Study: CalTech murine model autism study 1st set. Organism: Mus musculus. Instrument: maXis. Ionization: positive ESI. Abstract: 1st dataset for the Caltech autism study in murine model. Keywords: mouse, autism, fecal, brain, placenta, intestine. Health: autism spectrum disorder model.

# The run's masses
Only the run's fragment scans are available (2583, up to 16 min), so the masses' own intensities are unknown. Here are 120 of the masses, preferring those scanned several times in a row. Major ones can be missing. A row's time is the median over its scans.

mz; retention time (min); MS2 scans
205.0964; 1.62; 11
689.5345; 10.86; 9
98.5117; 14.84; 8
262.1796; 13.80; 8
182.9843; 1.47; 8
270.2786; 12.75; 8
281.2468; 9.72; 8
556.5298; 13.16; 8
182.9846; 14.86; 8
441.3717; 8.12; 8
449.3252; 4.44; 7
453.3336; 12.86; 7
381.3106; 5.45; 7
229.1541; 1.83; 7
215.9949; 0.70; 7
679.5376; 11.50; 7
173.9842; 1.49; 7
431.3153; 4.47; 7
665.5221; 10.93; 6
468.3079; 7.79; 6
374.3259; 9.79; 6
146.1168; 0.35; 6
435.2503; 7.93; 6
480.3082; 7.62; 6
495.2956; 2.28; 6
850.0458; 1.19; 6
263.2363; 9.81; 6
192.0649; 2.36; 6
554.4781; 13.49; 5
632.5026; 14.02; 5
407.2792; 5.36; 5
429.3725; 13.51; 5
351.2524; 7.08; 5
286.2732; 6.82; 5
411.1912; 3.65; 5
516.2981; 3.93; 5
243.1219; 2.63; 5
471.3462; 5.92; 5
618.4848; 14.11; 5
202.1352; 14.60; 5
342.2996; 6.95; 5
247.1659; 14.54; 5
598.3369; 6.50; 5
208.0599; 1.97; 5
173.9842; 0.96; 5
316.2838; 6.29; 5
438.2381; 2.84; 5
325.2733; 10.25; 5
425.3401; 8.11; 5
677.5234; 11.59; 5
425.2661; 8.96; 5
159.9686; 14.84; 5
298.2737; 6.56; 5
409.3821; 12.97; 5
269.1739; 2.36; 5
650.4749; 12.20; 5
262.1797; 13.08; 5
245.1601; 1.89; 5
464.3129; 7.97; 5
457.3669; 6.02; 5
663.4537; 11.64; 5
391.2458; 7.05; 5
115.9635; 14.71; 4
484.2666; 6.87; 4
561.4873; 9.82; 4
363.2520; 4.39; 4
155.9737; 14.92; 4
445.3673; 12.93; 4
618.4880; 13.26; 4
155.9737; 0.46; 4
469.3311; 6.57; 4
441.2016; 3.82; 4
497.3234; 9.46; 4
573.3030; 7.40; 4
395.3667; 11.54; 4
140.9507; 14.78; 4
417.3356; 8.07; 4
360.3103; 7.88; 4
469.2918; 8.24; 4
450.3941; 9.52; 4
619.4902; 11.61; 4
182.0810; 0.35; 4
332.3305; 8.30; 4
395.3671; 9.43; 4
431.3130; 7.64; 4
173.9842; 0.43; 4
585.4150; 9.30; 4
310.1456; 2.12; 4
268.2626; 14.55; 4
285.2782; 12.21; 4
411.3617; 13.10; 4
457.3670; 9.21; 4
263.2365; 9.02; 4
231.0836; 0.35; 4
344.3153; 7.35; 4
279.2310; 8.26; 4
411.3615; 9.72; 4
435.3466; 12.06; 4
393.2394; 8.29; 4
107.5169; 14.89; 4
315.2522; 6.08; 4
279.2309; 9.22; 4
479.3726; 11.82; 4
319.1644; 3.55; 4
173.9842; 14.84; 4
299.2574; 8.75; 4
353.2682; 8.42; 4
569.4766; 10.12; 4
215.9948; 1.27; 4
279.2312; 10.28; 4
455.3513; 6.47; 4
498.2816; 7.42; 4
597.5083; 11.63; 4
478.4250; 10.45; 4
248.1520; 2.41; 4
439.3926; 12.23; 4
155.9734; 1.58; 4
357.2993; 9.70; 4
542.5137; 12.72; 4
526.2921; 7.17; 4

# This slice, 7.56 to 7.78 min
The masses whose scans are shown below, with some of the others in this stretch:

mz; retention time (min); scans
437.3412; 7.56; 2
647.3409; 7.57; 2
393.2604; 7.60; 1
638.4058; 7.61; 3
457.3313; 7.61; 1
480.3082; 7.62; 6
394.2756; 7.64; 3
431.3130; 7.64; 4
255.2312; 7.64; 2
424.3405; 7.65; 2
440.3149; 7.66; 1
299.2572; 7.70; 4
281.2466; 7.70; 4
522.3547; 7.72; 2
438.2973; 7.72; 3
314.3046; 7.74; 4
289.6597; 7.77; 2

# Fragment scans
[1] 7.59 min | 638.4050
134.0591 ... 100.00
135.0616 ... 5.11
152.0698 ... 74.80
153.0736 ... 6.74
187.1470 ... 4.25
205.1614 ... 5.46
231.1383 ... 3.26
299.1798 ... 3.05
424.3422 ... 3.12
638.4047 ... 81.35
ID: C38H56NO7+; most likely C38H55NO7 as [M+H]+. No structure assigned. Class: Prenol lipids.
Peak assignments: 134.0591: C8H8NO+; 152.0698: C8H10NO2+; 187.1470: C14H19+; 638.4047: C38H56NO7+ (precursor)
Candidates for C38H55NO7 [M+H]+, with the chance of each: CNc1ccccc1C(=O)OC1CC2(C)C(O)CC3(C)C(C(=O)CC4C5(C)CCC(O)C(C)(CO)C5CCC43C)C2CC1(C)C=O, p=0.44; CNc1ccccc1C(=O)OC1CC2(C)C(O)CC3(C)C4(C)CCC5C(C)(CO)C(O)CCC5(C)C4CC4OC43C2CC1(C)C=O, p=0.18; something else, p=0.38

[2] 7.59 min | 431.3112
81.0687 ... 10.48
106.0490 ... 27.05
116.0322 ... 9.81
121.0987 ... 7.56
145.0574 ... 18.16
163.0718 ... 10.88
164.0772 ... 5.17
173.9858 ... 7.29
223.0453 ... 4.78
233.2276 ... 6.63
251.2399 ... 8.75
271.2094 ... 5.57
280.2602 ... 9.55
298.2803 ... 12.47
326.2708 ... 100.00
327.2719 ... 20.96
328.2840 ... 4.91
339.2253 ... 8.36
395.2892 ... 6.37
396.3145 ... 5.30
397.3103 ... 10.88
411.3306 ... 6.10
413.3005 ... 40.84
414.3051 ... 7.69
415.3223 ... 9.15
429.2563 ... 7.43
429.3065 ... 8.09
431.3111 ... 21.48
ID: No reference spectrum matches. Ranked ion formulas (unconfirmed): C22H43N2O6+, score 0.22. Precursor loses H2O to 413.3005. By mass alone: 106.0490 C3H8NO3+.

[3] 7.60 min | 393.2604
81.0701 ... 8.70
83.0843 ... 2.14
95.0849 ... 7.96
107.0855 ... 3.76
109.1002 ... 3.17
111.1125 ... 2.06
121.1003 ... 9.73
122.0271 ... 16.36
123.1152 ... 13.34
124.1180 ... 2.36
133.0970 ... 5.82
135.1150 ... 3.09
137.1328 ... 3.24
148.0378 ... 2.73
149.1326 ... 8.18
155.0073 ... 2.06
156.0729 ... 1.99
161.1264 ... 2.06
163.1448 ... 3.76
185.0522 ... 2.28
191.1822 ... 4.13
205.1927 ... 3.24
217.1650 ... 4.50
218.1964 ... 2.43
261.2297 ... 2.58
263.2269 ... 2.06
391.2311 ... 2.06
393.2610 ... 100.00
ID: Ion formula C21H38NaO5+; adduct and structure open. Another ion of the same compound would help confirm this.

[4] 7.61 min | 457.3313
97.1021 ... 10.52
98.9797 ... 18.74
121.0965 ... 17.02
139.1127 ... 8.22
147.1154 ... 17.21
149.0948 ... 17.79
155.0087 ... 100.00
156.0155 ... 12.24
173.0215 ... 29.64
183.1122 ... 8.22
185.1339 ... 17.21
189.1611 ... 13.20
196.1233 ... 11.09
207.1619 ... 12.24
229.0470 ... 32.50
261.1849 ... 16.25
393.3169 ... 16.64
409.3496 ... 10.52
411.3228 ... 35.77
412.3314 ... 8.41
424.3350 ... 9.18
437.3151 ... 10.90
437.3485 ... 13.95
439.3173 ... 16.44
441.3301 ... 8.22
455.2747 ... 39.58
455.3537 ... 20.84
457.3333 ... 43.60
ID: Best ion formula, uncertain: C29H45O4+. This scan alone may not settle the call. Much of the strong signal is not assigned to this ion.

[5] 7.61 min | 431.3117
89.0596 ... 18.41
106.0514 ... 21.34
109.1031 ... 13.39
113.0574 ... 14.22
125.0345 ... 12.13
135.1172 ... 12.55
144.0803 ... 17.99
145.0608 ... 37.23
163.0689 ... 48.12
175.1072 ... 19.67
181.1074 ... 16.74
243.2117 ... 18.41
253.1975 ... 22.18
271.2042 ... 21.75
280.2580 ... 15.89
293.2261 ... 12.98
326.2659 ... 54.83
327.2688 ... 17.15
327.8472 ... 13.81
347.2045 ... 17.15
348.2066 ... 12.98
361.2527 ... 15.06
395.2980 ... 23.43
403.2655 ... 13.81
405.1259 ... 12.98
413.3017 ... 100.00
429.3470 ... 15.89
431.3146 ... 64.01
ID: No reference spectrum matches. No confident formula. By mass alone: 144.0803 C10H10N+, 125.0345 C5H5N2O2+, 89.0596 C4H9O2+.

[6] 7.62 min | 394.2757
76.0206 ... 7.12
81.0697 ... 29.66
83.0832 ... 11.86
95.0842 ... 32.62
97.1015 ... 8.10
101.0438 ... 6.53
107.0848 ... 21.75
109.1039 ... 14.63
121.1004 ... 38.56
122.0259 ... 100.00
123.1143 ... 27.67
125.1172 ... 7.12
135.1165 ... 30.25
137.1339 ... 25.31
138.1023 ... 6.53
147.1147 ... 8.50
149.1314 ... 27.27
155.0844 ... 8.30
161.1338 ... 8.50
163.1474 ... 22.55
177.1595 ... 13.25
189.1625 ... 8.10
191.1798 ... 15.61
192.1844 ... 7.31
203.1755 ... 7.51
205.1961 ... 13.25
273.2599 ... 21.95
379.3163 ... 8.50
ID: [M+H]+ of C23H39NO2S; a weak lead is S-geranylgeranyl-cysteine, CC(C)=CCCC(C)=CCCC(C)=CCCC(C)=CCSCC(N)C(=O)O or something close to it. Class: Prenol lipids.
Peak assignments: 76.0206: C2H6NS+; 81.0697: C6H9+; 95.0842: C7H11+; 97.1015: C7H13+; 107.0848: C8H11+; 121.1004: C9H13+; 122.0259: C3H8NO2S+; 135.1165: C10H15+; 149.1314: C11H17+; 155.0844: C12H11+; 163.1474: C12H19+; 189.1625: C14H21+; 273.2599: C17H37S+
Candidates for C23H39NO2S [M+H]+, with the chance of each: S-geranylgeranyl-cysteine, CC(C)=CCCC(C)=CCCC(C)=CCCC(C)=CCSCC(N)C(=O)O, p=0.34; CC(C)=CCCC(C)=CCC(C=C(C)CCC=C(C)C)SCC(N)C(=O)O, p=0.06; CC(C)=CCCC(C)=CCCC(C)=CCCC(C)=CCNC(CS)C(=O)O, p=0.05; CC(C)=CCCC(C)=CCCC(C)=CCCC(C)=CCOC(=O)C(N)CS, p=0.03; something else, p=0.52

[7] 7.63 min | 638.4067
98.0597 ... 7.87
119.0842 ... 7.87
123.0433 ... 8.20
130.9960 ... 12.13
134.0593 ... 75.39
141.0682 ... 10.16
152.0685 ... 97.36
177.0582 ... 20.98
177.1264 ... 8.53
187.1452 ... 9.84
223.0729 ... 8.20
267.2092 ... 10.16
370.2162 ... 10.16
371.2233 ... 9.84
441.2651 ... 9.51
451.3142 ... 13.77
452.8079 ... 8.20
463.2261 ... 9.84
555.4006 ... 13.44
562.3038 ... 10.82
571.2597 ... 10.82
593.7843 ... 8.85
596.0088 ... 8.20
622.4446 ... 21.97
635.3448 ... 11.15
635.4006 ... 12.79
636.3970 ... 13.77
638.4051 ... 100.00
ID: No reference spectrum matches. No confident formula. By mass alone: 123.0433 C7H7O2+, 98.0597 C5H8NO+.

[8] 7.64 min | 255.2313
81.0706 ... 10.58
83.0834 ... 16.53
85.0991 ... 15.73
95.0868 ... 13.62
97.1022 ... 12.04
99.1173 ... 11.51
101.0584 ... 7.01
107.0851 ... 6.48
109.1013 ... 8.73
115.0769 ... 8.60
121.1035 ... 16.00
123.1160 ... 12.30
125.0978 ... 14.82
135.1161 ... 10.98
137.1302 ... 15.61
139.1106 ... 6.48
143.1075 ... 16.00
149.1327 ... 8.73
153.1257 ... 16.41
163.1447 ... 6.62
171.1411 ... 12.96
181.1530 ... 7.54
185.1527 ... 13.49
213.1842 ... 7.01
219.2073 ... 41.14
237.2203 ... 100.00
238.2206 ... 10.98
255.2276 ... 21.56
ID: Ion formula C16H31O2+; adduct and structure open.

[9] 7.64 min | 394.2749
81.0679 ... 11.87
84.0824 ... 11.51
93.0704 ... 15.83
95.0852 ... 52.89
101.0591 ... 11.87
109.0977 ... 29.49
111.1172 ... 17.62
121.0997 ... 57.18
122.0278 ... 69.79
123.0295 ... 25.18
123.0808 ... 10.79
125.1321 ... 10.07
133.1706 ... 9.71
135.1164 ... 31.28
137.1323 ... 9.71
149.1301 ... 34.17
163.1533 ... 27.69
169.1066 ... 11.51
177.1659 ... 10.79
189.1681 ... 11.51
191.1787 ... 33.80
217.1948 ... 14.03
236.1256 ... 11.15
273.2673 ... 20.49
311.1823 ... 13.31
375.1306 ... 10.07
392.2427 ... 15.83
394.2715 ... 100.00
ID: Ion formula C23H40NO2S+; adduct and structure open. This scan alone may not settle the call.

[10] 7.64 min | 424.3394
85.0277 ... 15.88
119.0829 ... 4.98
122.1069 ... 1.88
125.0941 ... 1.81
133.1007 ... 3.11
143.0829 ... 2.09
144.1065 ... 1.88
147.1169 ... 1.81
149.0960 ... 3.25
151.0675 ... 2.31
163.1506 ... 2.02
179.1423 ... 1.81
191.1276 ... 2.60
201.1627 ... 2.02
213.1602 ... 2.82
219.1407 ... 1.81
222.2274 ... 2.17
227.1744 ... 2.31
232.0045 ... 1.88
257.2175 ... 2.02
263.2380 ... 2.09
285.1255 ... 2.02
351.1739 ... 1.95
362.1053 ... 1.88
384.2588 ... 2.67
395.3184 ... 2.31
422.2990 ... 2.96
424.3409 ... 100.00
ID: Ion formula C25H46NO4+; adduct and structure open. This scan alone may not settle the call.

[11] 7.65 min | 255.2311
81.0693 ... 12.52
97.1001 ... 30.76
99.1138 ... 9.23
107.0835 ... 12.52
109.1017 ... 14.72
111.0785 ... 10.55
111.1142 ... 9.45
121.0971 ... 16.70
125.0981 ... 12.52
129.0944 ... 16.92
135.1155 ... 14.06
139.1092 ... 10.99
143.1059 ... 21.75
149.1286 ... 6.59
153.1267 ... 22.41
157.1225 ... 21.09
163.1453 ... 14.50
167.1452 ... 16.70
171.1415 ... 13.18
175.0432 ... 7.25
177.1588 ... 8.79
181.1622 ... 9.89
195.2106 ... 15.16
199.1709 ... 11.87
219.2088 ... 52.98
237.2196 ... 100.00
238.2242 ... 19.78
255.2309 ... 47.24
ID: Ion formula C16H31O2+; adduct and structure open.
Peak assignments: 81.0693: C6H9+; 97.1001: C7H13+; 109.1017: C8H13+; 135.1155: C10H15+; 143.1059: C8H15O2+; 153.1267: C10H17O+; 157.1225: C9H17O2+ loss of C7H14; 195.2106: C14H27+ loss of C2H4O2; 219.2088: C16H27+ loss of 2 H2O; 237.2196: C16H29O+ loss of H2O; 255.2309: C16H31O2+ (precursor)

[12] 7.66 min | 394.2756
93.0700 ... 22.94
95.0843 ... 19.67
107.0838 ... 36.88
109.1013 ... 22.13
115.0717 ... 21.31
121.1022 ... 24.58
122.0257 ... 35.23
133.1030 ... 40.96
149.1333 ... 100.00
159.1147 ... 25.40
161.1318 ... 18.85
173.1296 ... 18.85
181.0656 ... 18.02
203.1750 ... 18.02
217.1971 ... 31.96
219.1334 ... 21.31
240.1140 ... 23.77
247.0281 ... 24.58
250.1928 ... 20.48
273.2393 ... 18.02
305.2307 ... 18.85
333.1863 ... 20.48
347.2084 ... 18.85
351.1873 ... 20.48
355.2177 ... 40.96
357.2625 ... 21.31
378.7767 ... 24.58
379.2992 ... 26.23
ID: Ion formula C23H40NO2S+; adduct and structure open. This scan alone may not settle the call.

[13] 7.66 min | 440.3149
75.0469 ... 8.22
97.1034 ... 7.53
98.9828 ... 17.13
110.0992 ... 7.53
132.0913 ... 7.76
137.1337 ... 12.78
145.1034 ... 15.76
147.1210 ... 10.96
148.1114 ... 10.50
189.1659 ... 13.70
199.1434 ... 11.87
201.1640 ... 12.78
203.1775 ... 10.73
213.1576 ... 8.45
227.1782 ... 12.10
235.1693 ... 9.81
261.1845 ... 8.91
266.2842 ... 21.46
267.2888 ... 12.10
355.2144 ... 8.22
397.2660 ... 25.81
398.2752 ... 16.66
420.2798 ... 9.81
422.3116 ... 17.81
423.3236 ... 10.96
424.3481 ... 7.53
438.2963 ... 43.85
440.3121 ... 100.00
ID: Best ion formula, uncertain: C28H42NO3+.

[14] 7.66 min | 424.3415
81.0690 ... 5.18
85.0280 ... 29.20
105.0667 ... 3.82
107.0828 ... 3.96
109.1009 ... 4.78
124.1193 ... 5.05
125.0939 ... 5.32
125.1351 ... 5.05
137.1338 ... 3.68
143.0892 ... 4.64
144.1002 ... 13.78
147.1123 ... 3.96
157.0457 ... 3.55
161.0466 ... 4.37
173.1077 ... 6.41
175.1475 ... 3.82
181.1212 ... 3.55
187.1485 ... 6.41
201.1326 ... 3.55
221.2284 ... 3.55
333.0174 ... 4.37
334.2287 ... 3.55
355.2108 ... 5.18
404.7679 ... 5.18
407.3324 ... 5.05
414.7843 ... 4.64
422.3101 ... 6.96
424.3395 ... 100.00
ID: Best ion formula, uncertain: C25H46NO4+.

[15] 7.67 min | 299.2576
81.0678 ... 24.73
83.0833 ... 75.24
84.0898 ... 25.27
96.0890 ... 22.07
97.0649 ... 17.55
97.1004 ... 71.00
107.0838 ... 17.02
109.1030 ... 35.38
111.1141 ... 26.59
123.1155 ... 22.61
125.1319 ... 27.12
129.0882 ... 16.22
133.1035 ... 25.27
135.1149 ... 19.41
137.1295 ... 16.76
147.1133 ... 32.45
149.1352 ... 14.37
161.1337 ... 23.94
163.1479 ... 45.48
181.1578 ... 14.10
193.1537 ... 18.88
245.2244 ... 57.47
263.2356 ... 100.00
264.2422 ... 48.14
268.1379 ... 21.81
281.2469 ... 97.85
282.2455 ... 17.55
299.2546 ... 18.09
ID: Ion formula C18H35O3+; adduct and structure open. This scan alone may not settle the call.

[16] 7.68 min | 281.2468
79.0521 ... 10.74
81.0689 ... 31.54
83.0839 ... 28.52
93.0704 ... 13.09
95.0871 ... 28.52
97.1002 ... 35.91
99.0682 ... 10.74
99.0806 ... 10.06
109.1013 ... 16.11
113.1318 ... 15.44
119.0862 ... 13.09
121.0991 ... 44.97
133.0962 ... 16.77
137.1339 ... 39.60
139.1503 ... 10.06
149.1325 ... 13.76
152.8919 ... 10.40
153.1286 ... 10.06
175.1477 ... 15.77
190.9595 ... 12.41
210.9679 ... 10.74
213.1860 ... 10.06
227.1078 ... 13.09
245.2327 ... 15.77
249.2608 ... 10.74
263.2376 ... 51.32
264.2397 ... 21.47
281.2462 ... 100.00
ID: Ion formula C18H33O2+; adduct and structure open.

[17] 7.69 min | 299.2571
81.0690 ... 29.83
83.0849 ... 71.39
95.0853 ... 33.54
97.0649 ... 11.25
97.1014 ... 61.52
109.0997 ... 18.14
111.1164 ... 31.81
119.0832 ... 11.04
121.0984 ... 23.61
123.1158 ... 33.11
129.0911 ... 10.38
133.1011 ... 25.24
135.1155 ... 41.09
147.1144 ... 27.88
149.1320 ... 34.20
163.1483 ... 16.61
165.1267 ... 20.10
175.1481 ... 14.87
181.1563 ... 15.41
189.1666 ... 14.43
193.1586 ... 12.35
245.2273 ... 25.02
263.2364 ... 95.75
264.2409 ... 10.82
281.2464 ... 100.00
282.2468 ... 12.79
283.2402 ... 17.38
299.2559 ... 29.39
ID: Ion formula C18H35O3+; adduct and structure open.
Peak assignments: 81.0690: C6H9+; 83.0849: C6H11+; 95.0853: C7H11+; 97.0649: C6H9O+; 97.1014: C7H13+; 109.0997: C8H13+; 111.1164: C8H15+; 123.1158: C9H15+; 129.0911: C7H13O2+; 133.1011: C10H13+; 135.1155: C10H15+; 149.1320: C11H17+; 163.1483: C12H19+; 263.2364: C18H31O+ loss of 2 H2O; 281.2464: C18H33O2+ loss of H2O; 299.2559: C18H35O3+ (precursor)

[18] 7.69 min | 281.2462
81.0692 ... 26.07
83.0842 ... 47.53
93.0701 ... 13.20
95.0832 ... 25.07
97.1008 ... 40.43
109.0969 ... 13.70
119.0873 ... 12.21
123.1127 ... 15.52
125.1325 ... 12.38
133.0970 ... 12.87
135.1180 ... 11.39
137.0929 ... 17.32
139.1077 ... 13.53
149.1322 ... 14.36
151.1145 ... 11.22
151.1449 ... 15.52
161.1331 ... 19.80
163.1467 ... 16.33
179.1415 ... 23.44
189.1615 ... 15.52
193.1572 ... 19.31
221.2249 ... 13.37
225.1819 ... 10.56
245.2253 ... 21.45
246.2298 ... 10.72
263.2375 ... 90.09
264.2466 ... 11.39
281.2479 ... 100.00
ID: Best ion formula, uncertain: C18H33O2+. This scan alone may not settle the call.

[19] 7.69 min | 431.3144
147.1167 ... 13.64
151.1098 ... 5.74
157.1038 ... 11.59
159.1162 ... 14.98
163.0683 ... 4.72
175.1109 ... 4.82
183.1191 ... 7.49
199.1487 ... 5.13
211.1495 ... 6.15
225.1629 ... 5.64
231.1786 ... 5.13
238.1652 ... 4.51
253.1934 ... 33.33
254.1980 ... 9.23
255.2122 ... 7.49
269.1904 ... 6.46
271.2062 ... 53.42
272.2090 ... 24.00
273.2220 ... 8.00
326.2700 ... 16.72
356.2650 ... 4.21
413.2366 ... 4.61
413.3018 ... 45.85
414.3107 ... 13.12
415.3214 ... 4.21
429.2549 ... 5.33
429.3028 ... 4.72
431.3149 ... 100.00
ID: Best ion formula, uncertain: C27H43O4+. This scan alone may not settle the call.

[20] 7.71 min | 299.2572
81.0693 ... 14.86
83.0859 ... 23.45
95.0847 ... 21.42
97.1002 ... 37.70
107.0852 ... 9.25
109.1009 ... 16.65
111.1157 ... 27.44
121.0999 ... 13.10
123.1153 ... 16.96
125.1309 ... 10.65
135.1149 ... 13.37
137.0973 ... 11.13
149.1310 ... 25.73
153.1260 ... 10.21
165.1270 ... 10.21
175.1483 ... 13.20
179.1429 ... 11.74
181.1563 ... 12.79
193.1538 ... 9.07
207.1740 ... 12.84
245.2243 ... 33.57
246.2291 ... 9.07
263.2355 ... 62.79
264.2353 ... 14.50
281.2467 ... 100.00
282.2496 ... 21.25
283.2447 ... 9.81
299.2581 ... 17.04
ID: Ion formula C18H35O3+; adduct and structure open.
Peak assignments: 81.0693: C6H9+; 83.0859: C6H11+; 95.0847: C7H11+; 97.1002: C7H13+; 107.0852: C8H11+; 109.1009: C8H13+; 111.1157: C8H15+; 121.0999: C9H13+; 123.1153: C9H15+; 149.1310: C11H17+; 153.1260: C10H17O+; 263.2355: C18H31O+ loss of 2 H2O; 281.2467: C18H33O2+ loss of H2O; 299.2581: C18H35O3+ (precursor)

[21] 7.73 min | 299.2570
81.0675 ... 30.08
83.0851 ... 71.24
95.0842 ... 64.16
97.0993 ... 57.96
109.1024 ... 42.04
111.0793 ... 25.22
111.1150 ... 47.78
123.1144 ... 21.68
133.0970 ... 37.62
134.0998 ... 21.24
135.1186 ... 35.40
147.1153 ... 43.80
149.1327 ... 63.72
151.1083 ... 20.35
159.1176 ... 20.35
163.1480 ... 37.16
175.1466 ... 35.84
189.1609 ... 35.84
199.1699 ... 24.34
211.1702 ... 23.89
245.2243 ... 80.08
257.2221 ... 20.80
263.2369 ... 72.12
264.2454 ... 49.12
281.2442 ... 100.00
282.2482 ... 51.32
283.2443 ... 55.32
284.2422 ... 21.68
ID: Ion formula C18H35O3+; adduct and structure open. This scan alone may not settle the call.

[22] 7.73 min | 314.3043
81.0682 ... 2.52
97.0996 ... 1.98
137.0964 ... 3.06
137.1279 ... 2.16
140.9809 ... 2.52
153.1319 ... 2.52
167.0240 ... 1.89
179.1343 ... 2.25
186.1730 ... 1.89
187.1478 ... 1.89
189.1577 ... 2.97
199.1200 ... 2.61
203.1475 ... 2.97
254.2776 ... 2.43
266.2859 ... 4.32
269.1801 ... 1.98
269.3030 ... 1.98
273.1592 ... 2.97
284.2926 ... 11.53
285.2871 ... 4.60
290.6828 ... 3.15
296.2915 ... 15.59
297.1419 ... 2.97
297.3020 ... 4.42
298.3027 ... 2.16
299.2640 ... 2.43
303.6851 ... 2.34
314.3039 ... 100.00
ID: Best ion formula, uncertain: C19H40NO2+.

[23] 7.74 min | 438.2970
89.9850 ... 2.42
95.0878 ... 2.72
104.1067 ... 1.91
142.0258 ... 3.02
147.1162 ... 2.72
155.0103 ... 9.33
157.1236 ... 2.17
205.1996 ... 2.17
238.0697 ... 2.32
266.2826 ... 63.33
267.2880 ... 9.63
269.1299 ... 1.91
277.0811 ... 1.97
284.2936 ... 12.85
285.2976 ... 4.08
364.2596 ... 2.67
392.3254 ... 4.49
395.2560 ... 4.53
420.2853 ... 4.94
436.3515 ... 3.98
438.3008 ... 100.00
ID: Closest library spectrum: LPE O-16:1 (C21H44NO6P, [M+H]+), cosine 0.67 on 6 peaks; too weak to name it. Ranked ion formulas (unconfirmed): C21H45NO6P+, score 0.90. If right, neutral C21H44NO6P, [M+H]+. Assuming C21H45NO6P+: peaks explained: 420.2853 C21H43NO5P+, 364.2596 C18H39NO4P+, 284.2936 C18H38NO+, 266.2826 C18H36N+, 155.0103 C3H8O5P+, 147.1162 C11H15+, 142.0258 C2H9NO4P+.

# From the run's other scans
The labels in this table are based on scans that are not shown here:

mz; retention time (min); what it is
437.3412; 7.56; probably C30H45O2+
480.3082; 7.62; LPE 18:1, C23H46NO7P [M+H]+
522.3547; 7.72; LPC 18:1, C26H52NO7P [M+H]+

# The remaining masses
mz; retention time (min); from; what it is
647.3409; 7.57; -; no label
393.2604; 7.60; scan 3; probably C21H38NaO5+
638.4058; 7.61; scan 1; probably C38H55NO7 [M+H]+
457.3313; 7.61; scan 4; tentatively C29H45O4+ (the spectrum may be mixed)
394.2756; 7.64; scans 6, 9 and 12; tentatively S-geranylgeranyl-cysteine or an isomer, C23H39NO2S [M+H]+
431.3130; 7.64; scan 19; tentatively C27H43O4+
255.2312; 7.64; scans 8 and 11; probably C16H31O2+
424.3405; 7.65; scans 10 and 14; probably C25H46NO4+
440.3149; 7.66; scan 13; tentatively C28H42NO3+
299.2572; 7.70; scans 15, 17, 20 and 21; probably C18H35O3+
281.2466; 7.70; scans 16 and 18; probably C18H33O2+
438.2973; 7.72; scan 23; no label
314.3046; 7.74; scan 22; tentatively C19H40NO2+
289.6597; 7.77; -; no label